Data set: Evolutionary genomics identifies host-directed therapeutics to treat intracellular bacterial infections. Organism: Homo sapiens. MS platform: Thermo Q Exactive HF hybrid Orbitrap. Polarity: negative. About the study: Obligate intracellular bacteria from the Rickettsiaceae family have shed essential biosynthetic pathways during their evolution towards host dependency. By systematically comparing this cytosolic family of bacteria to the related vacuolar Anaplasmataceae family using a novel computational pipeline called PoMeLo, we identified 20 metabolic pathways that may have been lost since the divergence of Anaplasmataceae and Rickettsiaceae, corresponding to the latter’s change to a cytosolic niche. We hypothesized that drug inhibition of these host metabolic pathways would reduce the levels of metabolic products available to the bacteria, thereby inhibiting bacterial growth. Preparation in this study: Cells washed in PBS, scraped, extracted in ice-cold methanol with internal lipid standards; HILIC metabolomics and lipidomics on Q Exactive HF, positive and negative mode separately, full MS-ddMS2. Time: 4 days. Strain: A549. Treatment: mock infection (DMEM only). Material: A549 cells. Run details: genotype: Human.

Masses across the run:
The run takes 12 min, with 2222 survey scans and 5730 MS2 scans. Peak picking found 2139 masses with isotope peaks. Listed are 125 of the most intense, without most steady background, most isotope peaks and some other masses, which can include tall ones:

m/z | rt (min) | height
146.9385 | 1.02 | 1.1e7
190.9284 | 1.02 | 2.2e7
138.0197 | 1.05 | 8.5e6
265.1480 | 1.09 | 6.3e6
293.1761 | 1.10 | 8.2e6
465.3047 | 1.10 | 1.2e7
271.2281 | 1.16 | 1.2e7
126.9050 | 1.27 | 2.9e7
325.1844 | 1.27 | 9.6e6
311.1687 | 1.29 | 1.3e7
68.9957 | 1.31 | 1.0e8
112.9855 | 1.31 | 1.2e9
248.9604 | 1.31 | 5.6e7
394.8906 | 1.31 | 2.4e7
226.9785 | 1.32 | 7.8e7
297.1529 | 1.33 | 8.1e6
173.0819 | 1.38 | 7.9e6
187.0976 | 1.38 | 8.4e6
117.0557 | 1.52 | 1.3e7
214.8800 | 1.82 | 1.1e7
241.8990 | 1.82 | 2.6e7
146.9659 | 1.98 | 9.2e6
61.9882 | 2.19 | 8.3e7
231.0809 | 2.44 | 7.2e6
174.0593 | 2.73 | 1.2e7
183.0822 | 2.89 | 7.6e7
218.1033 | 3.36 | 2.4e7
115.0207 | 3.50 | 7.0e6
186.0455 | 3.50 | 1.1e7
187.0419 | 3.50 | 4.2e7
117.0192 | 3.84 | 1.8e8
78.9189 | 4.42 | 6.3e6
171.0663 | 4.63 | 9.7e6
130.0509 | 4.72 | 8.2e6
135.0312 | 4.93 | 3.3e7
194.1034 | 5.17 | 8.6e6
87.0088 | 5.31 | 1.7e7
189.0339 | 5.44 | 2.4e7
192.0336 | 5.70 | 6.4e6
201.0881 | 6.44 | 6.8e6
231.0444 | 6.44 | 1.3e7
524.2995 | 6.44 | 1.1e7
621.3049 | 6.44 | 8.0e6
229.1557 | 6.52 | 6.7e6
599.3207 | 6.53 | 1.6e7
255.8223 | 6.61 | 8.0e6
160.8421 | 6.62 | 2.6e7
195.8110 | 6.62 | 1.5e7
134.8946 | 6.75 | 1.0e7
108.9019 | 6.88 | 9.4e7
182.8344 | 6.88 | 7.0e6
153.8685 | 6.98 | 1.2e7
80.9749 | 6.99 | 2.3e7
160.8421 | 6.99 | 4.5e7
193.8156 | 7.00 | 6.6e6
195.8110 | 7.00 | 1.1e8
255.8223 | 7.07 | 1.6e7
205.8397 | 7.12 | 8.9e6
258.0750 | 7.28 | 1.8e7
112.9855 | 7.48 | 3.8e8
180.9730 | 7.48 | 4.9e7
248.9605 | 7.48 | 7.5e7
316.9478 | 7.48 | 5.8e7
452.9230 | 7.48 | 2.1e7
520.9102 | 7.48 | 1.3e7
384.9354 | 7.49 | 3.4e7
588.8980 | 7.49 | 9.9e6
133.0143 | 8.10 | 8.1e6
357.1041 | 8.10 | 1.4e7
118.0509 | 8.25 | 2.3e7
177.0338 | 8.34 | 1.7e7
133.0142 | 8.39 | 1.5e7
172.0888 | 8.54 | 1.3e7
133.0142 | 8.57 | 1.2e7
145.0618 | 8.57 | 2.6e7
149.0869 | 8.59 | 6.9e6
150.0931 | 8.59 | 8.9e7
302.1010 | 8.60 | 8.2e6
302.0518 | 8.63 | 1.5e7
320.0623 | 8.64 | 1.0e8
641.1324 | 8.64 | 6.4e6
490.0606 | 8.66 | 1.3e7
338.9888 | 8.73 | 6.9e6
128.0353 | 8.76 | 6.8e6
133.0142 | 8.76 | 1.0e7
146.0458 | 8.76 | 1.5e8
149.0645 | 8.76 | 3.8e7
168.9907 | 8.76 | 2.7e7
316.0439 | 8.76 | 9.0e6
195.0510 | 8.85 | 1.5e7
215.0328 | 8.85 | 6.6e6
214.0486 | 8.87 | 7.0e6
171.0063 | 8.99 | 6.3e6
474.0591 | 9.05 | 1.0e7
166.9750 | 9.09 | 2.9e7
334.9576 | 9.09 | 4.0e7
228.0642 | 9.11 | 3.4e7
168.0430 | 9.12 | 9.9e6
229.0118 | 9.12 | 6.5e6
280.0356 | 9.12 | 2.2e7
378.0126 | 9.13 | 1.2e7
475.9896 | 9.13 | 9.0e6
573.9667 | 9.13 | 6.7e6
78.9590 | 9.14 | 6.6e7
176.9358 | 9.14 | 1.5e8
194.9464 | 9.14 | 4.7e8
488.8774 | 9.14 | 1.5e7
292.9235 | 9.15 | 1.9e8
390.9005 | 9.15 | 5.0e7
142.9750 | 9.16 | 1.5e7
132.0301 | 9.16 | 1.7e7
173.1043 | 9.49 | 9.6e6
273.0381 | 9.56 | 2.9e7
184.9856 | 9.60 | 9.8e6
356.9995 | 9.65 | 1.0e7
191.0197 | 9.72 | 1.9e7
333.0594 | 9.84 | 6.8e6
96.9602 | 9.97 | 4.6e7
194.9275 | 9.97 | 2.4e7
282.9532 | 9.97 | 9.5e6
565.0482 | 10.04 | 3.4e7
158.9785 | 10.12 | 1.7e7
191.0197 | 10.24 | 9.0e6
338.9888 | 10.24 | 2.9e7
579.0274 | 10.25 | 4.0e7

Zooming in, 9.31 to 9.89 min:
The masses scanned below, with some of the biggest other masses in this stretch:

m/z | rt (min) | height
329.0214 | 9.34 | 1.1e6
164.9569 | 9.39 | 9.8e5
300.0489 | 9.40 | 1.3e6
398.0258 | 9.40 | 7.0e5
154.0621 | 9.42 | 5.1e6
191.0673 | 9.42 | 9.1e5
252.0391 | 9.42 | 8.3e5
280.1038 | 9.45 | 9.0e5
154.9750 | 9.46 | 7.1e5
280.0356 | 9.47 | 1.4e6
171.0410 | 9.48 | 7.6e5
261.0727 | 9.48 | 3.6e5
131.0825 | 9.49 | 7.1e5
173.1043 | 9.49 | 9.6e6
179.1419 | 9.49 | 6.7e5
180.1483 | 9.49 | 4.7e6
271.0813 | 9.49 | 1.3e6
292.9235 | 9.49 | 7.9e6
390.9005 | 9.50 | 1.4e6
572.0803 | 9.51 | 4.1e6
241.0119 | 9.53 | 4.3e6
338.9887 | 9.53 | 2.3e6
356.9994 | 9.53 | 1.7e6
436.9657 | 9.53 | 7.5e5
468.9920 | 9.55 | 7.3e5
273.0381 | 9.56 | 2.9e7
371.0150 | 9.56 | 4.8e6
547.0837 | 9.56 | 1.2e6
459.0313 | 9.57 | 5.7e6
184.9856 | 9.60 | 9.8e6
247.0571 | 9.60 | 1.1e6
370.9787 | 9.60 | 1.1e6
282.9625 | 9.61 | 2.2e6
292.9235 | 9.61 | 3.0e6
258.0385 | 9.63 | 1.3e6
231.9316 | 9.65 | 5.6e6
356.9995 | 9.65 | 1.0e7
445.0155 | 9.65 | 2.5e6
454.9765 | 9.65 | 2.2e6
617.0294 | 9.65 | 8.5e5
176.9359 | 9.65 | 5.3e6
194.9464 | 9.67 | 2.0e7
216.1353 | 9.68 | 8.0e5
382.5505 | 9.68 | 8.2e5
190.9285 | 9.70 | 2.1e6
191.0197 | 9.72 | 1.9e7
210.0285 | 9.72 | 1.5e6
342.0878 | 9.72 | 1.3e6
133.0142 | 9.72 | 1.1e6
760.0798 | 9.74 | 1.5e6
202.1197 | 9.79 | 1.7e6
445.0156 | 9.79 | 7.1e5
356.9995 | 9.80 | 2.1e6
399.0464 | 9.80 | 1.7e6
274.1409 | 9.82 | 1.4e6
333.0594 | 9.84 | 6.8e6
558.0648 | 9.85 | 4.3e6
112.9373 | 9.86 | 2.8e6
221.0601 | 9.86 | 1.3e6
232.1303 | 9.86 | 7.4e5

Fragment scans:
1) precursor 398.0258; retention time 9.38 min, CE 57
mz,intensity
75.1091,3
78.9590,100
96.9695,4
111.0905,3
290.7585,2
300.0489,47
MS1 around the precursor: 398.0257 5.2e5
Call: Likely formula C8H19NO13P2 ([M-H]-, ion C8H18NO13P2-).
Peak assignments:
- m/z 78.9590 O3P-
- m/z 96.9695 H2O4P-
- m/z 300.0489 C8H15NO9P- (H3PO4 lost)

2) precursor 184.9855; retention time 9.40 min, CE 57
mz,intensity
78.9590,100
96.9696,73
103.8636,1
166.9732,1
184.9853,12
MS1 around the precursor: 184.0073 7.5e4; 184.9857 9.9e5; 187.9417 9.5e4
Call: Tentatively 3-phosphoglyceric acid, O=C(O)C(O)COP(=O)(O)O (C3H7O7P, [M-H]-).
Peak assignments:
- m/z 78.9590 O3P-
- m/z 96.9696 H2O4P- (C3H4O3 lost)
- m/z 184.9853 C3H6O7P- (precursor)
Structure candidates for C3H7O7P [M-H]-, most likely first:
- 3-phosphoglyceric acid, O=C(O)C(O)COP(=O)(O)O, p=0.59
- 2-phosphoglyceric acid, O=C(O)C(CO)OP(=O)(O)O, p=0.22
- phosphono 2,3-dihydroxypropanoate, O=C(OP(=O)(O)O)C(O)CO, p=0.03
- none of these, p=0.16

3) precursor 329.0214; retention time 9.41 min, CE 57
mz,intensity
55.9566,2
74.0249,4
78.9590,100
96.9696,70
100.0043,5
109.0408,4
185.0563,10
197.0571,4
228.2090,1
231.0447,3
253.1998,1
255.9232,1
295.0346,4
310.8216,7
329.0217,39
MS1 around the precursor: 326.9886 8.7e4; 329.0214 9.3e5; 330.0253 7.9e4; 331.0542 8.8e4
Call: Likely formula C8H15N2O8PS ([M-H]-, ion C8H14N2O8PS-).
Peak assignments:
- m/z 74.0249 C2H4NO2-
- m/z 78.9590 O3P-
- m/z 96.9696 H2O4P-
- m/z 100.0043 C3H2NO3-
- m/z 109.0408 C5H5N2O-
- m/z 185.0563 C7H9N2O4-
- m/z 329.0217 C8H14N2O8PS- (precursor)
Structure candidates for C8H15N2O8PS [M-H]-, most likely first:
- O=C(O)CNC(=O)C(CS)NC(=O)CCOP(=O)(O)O (in silico), p=0.16
- none of these, p=0.84

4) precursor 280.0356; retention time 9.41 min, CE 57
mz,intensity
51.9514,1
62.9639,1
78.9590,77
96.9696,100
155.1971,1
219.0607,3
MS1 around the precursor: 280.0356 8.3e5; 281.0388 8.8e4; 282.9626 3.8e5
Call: Ranked ion formulas (unconfirmed): C5H16NO8P2-, score 0.80. Under C5H16NO8P2-: peaks explained: 96.9696 H2O4P-, 78.9590 O3P-.

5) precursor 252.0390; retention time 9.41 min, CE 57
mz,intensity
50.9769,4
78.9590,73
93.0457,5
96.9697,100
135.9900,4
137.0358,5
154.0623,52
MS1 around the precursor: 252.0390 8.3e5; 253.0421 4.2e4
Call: Best ion formula, uncertain: C6H11N3O6P-.
Peak assignments:
- m/z 78.9590 O3P-
- m/z 93.0457 C5H5N2-
- m/z 96.9697 H2O4P-
- m/z 137.0358 C6H5N2O2-
- m/z 154.0623 C6H8N3O2- (H3PO4 lost)

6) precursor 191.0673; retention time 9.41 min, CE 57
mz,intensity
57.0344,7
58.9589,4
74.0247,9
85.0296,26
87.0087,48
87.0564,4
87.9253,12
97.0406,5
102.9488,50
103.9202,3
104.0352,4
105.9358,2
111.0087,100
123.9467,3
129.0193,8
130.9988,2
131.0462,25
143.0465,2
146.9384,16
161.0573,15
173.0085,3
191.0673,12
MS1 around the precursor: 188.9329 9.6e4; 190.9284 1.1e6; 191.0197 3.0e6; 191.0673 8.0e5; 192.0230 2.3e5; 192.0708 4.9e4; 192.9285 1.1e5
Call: The ion is C6H11N2O5-.
Peak assignments:
- m/z 57.0344 C3H5O-
- m/z 74.0247 C2H4NO2-
- m/z 85.0296 C4H5O2-
- m/z 87.0087 C3H3O3-
- m/z 87.0564 C3H7N2O-
- m/z 97.0406 C4H5N2O- (C2H6O4 lost)
- m/z 104.0352 C3H6NO3- (C3H5NO2 lost)
- m/z 111.0087 C5H3O3-
- m/z 129.0193 C5H5O4- (CH6N2O lost)
- m/z 131.0462 C4H7N2O3- (C2H4O2 lost)
- m/z 161.0573 C5H9N2O4- (CH2O lost)
- m/z 191.0673 C6H11N2O5- (precursor)

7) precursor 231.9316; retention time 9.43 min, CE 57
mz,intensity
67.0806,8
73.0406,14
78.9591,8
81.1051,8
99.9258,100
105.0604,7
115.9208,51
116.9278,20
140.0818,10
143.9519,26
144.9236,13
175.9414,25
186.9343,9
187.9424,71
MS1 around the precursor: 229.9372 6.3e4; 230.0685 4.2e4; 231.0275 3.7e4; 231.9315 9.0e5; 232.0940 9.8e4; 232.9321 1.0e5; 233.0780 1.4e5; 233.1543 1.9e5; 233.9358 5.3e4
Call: Likely inorganic or metal-containing ion.

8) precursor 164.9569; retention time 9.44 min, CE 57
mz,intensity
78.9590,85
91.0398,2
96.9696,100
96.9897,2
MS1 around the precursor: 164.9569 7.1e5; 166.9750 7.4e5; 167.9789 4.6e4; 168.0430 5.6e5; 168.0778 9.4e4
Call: Likely inorganic or metal-containing ion. This scan alone may not settle the call.

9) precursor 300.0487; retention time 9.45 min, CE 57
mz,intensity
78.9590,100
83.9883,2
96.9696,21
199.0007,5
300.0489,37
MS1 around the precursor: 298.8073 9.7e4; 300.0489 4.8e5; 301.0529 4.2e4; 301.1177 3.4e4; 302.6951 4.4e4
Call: Appears at about the same time as scan 1, which has this ion among its fragments, so it may be a piece formed before the scan. Without that clue: Tentatively N-Acetyl-D-Glucosamine 6-Phosphate, CC(=O)NC1C(O)OC(COP(=O)(O)O)C(O)C1O (C8H16NO9P, [M-H]-).
Peak assignments:
- m/z 78.9590 O3P-
- m/z 96.9696 H2O4P-
- m/z 199.0007 C4H8O7P-
- m/z 300.0489 C8H15NO9P- (precursor)
Structure candidates for C8H16NO9P [M-H]-, most likely first:
- N-Acetyl-D-Glucosamine 6-Phosphate, CC(=O)NC1C(O)OC(COP(=O)(O)O)C(O)C1O, p=0.61
- CC(=O)NC(C=O)C(O)C(O)C(O)COP(=O)(O)O, p=0.07
- none of these, p=0.32

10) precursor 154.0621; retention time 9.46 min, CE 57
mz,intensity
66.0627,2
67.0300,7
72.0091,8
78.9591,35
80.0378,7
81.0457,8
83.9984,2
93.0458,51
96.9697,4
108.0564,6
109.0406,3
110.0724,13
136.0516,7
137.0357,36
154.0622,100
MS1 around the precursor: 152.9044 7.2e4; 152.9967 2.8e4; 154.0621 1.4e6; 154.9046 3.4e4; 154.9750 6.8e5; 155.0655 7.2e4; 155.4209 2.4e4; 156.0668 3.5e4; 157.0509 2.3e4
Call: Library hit: histidine; C6H9N3O2; [M-H]-; NC(Cc1c[nH]cn1)C(=O)O. Stereochemistry is not determined.
Peak assignments:
- m/z 67.0300 C3H3N2- (C3H5NO2 lost)
- m/z 72.0091 C2H2NO2- (C4H6N2 lost)
- m/z 80.0378 C4H4N2-•
- m/z 81.0457 C4H5N2- (C2H3NO2 lost)
- m/z 93.0458 C5H5N2- (CH3NO2 lost)
- m/z 108.0564 C5H6N3- (CH2O2 lost)
- m/z 109.0406 C5H5N2O- (CH3NO lost)
- m/z 110.0724 C5H8N3- (CO2 lost)
- m/z 136.0516 C6H6N3O- (H2O lost)
- m/z 137.0357 C6H5N2O2- (NH3 lost)
- m/z 154.0622 C6H8N3O2- (precursor)

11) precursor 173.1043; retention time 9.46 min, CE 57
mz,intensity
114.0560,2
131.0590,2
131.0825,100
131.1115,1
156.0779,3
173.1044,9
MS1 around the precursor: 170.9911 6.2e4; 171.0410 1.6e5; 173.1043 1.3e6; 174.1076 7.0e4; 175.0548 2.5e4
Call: Best structure, with high confidence: Arginine, NC(N)=NCCCC(N)C(=O)O (C6H14N4O2, [M-H]-). Likely class: Carboxylic acids and derivatives.
Peak assignments:
- m/z 131.0825 C5H11N2O2- (CH2N2 lost)
- m/z 173.1044 C6H13N4O2- (precursor)
Structure candidates for C6H14N4O2 [M-H]-, most likely first:
- Arginine, NC(N)=NCCCC(N)C(=O)O, p=0.92
- none of these, p=0.08

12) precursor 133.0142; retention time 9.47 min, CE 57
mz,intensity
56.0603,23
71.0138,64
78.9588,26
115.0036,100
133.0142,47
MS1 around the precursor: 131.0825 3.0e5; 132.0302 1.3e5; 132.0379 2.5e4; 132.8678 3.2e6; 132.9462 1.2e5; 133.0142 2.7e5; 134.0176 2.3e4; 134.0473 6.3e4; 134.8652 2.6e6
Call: The ion is C4H5O5-.
Peak assignments:
- m/z 71.0138 C3H3O2- (CH2O3 lost)
- m/z 115.0036 C4H3O4- (H2O lost)
- m/z 133.0142 C4H5O5- (precursor)

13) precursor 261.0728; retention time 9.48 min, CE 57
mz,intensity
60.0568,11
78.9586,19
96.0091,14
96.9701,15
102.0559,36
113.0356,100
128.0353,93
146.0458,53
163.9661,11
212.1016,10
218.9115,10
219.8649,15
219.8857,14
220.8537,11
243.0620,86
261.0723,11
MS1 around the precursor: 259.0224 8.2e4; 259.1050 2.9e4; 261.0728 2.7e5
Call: Formula C9H14N2O7, ion [M-H]-. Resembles Asp-Glu (NC(CC(=O)O)C(=O)NC(CCC(=O)O)C(=O)O) but not peak for peak; possibly an isomer.
Peak assignments:
- m/z 96.0091 C4H2NO2-
- m/z 102.0559 C4H8NO2-
- m/z 113.0356 C4H5N2O2-
- m/z 128.0353 C5H6NO3-
- m/z 146.0458 C5H8NO4-
- m/z 243.0620 C9H11N2O6- (H2O lost)
- m/z 261.0723 C9H13N2O7- (precursor)

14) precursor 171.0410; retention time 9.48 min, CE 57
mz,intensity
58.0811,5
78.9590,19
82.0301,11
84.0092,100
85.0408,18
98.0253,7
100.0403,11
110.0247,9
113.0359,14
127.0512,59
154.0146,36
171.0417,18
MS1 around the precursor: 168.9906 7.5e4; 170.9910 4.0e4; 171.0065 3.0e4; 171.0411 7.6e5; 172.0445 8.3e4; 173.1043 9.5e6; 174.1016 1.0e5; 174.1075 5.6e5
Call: Likely formula C6H8N2O4 ([M-H]-, ion C6H7N2O4-).
Peak assignments:
- m/z 82.0301 C4H4NO- (C2H3NO3 lost)
- m/z 84.0092 C3H2NO2- (C3H5NO2 lost)
- m/z 85.0408 C3H5N2O- (C3H2O3 lost)
- m/z 98.0253 C4H4NO2- (C2H3NO2 lost)
- m/z 100.0403 C4H6NO2- (C2HNO2 lost)
- m/z 110.0247 C5H4NO2- (CH3NO2 lost)
- m/z 113.0359 C4H5N2O2- (C2H2O2 lost)
- m/z 127.0512 C5H7N2O2- (CO2 lost)
- m/z 154.0146 C6H4NO4- (NH3 lost)
- m/z 171.0417 C6H7N2O4- (precursor)
Structure candidates for C6H8N2O4 [M-H]-, most likely first:
- 2-amino-3-(5-oxo-2H-1,2-oxazol-3-yl)propanoic acid, NC(Cc1cc(=O)o[nH]1)C(=O)O, p=0.24
- (3-amino-2,5-dioxopyrrolidin-1-yl)acetic acid, NC1CC(=O)N(CC(=O)O)C1=O, p=0.21
- BIOYA, NC(Cn1ccc(=O)o1)C(=O)O, p=0.09
- 3-(5-oxoisoxazolin-4-yl)-L-alanine, NC(Cc1c[nH]oc1=O)C(=O)O, p=0.05
- 2-amino-3-(4-oxo-1,2-oxazol-3-yl)propanoic acid, NC(CC1=NOCC1=O)C(=O)O, p=0.04
- none of these, p=0.37

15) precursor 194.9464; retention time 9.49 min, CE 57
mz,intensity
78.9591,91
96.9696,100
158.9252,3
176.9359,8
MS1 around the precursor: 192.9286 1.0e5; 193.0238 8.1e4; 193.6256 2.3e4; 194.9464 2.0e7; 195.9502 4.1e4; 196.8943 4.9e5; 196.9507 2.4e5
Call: Likely inorganic or metal-containing ion.

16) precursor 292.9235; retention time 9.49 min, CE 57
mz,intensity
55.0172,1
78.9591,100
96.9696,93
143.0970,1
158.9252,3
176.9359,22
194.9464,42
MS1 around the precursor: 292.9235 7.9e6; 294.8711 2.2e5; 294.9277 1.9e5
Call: Likely inorganic or metal-containing ion.

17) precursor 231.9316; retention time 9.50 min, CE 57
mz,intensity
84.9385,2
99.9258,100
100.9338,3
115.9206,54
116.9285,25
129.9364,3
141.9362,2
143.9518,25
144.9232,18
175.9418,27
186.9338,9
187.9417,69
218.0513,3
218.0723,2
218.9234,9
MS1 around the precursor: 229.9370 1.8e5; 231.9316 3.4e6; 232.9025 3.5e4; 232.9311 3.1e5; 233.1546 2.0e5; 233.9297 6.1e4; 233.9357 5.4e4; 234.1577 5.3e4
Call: Likely inorganic or metal-containing ion.

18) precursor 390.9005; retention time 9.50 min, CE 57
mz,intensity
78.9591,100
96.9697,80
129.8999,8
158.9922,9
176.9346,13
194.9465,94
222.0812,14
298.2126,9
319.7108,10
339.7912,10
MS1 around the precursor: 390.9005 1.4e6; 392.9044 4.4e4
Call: Likely inorganic or metal-containing ion.

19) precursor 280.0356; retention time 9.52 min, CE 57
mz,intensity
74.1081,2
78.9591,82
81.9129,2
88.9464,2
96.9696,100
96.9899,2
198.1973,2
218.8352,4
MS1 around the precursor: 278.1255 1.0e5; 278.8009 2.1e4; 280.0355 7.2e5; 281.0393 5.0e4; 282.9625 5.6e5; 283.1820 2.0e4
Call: Ranked ion formulas (unconfirmed): C5H16NO8P2-, score 0.84. Under C5H16NO8P2-: fragments: 96.9696 H2O4P-, 78.9591 O3P-.

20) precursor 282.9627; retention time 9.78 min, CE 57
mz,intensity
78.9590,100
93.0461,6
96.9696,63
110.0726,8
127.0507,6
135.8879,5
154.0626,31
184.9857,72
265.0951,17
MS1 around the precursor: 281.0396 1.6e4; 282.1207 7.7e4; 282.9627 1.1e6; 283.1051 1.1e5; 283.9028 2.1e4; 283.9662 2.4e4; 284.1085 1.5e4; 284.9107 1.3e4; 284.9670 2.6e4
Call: Likely inorganic or metal-containing ion. This scan alone may not settle the call.

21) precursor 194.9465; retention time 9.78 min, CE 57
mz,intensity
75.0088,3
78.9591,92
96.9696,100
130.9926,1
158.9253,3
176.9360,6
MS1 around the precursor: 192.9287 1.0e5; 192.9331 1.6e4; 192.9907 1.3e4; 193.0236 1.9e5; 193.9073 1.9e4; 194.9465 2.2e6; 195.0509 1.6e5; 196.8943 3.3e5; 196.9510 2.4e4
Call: Likely inorganic or metal-containing ion.

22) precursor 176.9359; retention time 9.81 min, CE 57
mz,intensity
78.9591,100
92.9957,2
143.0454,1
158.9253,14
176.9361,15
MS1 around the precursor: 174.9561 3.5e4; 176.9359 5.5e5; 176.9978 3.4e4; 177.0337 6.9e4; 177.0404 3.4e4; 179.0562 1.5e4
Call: Likely inorganic or metal-containing ion.

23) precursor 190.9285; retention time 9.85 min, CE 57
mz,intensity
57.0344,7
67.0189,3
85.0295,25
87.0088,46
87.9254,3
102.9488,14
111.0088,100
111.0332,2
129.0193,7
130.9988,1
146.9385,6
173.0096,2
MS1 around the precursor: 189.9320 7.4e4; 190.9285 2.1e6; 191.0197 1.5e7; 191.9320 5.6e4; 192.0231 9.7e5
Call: Likely inorganic or metal-containing ion. The spectrum may be mixed.

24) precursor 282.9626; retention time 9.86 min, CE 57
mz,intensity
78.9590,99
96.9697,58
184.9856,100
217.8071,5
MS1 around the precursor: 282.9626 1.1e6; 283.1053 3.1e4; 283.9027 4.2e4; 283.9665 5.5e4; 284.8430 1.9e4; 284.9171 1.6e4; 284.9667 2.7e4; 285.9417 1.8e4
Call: Likely inorganic or metal-containing ion. This scan alone may not settle the call.

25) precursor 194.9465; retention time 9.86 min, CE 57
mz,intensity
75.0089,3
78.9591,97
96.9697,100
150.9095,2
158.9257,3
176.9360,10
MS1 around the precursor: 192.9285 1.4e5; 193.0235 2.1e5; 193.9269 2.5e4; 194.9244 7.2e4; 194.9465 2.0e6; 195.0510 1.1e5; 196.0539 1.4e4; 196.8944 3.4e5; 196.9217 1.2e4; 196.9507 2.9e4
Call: Likely inorganic or metal-containing ion.

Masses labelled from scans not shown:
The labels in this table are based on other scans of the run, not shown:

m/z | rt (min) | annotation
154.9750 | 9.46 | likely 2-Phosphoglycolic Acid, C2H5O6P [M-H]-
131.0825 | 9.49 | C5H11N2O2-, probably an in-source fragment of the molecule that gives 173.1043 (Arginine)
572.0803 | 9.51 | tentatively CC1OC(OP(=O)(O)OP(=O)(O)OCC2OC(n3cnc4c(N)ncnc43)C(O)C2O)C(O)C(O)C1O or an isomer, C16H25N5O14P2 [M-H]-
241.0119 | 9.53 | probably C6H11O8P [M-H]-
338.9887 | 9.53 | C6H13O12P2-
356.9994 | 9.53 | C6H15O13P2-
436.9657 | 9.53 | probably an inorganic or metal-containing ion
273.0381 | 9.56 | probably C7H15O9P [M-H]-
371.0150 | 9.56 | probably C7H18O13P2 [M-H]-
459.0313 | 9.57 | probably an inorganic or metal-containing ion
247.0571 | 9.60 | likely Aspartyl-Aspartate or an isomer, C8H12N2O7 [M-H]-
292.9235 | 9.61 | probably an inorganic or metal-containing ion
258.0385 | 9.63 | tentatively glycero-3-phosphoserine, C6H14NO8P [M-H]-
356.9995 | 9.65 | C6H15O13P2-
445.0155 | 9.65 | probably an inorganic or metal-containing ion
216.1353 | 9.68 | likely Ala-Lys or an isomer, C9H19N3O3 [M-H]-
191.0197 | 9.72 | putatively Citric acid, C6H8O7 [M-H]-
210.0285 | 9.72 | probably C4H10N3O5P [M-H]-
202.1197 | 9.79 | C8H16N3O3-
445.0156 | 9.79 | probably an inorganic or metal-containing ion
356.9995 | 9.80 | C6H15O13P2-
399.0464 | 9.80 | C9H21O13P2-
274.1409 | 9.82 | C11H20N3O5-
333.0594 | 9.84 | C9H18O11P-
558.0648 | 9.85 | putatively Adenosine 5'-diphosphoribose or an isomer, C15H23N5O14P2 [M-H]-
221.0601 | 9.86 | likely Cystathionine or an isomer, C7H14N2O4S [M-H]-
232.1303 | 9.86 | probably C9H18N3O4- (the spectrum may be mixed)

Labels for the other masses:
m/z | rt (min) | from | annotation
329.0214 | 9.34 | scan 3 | probably C8H15N2O8PS [M-H]-
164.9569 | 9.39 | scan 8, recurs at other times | probably an inorganic or metal-containing ion (perhaps background, or a peak's tail)
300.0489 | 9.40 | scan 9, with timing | tentatively N-Acetyl-D-Glucosamine 6-Phosphate, C8H16NO9P [M-H]-, though it may just be an in-source fragment of the molecule that gives 398.0258 (C8H19NO13P2)
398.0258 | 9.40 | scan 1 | probably C8H19NO13P2 [M-H]-
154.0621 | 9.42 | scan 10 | putatively histidine, C6H9N3O2 [M-H]-
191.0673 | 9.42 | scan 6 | C6H11N2O5-
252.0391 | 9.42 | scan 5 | tentatively C6H11N3O6P-
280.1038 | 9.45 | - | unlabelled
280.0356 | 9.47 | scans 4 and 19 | unlabelled
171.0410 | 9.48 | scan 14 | probably C6H8N2O4 [M-H]-
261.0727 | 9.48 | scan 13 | tentatively Asp-Glu or an isomer, C9H14N2O7 [M-H]-
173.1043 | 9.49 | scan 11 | Arginine, C6H14N4O2 [M-H]-
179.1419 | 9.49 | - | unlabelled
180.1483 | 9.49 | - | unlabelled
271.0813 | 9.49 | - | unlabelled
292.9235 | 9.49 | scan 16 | probably an inorganic or metal-containing ion
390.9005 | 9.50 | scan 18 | probably an inorganic or metal-containing ion
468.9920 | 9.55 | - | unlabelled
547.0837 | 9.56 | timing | probably [2M-H]- of the molecule that gives 273.0381 (C7H15O9P)
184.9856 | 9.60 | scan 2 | tentatively 3-phosphoglyceric acid, C3H7O7P [M-H]-
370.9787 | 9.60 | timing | probably [2M-H]- of the molecule that gives 184.9856 (tentatively 3-phosphoglyceric acid)
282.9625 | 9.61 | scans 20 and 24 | probably an inorganic or metal-containing ion
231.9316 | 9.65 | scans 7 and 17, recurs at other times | probably an inorganic or metal-containing ion (perhaps background, or a peak's tail)
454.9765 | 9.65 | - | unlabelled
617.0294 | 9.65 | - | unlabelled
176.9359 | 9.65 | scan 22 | probably an inorganic or metal-containing ion
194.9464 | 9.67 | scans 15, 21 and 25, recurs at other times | probably an inorganic or metal-containing ion (perhaps background, or a peak's tail)
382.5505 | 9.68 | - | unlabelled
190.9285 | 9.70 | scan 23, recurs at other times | probably an inorganic or metal-containing ion (perhaps background, or a peak's tail)
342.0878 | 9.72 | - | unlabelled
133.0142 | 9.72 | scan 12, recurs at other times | C4H5O5- (perhaps background, or a peak's tail)
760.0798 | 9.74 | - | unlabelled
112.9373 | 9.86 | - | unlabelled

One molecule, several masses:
- At 9.49 min, 2 masses probably come from one molecule, Arginine (C6H14N4O2): 173.1043 [M-H]- and 131.0825 fragment.
- At 9.56 min, 2 masses probably come from one molecule, C7H15O9P: 273.0381 [M-H]- and 547.0837 [2M-H]-.
- At 9.60 min, 2 masses probably come from one molecule, tentatively 3-phosphoglyceric acid (C3H7O7P): 184.9856 [M-H]- and 370.9787 [2M-H]-.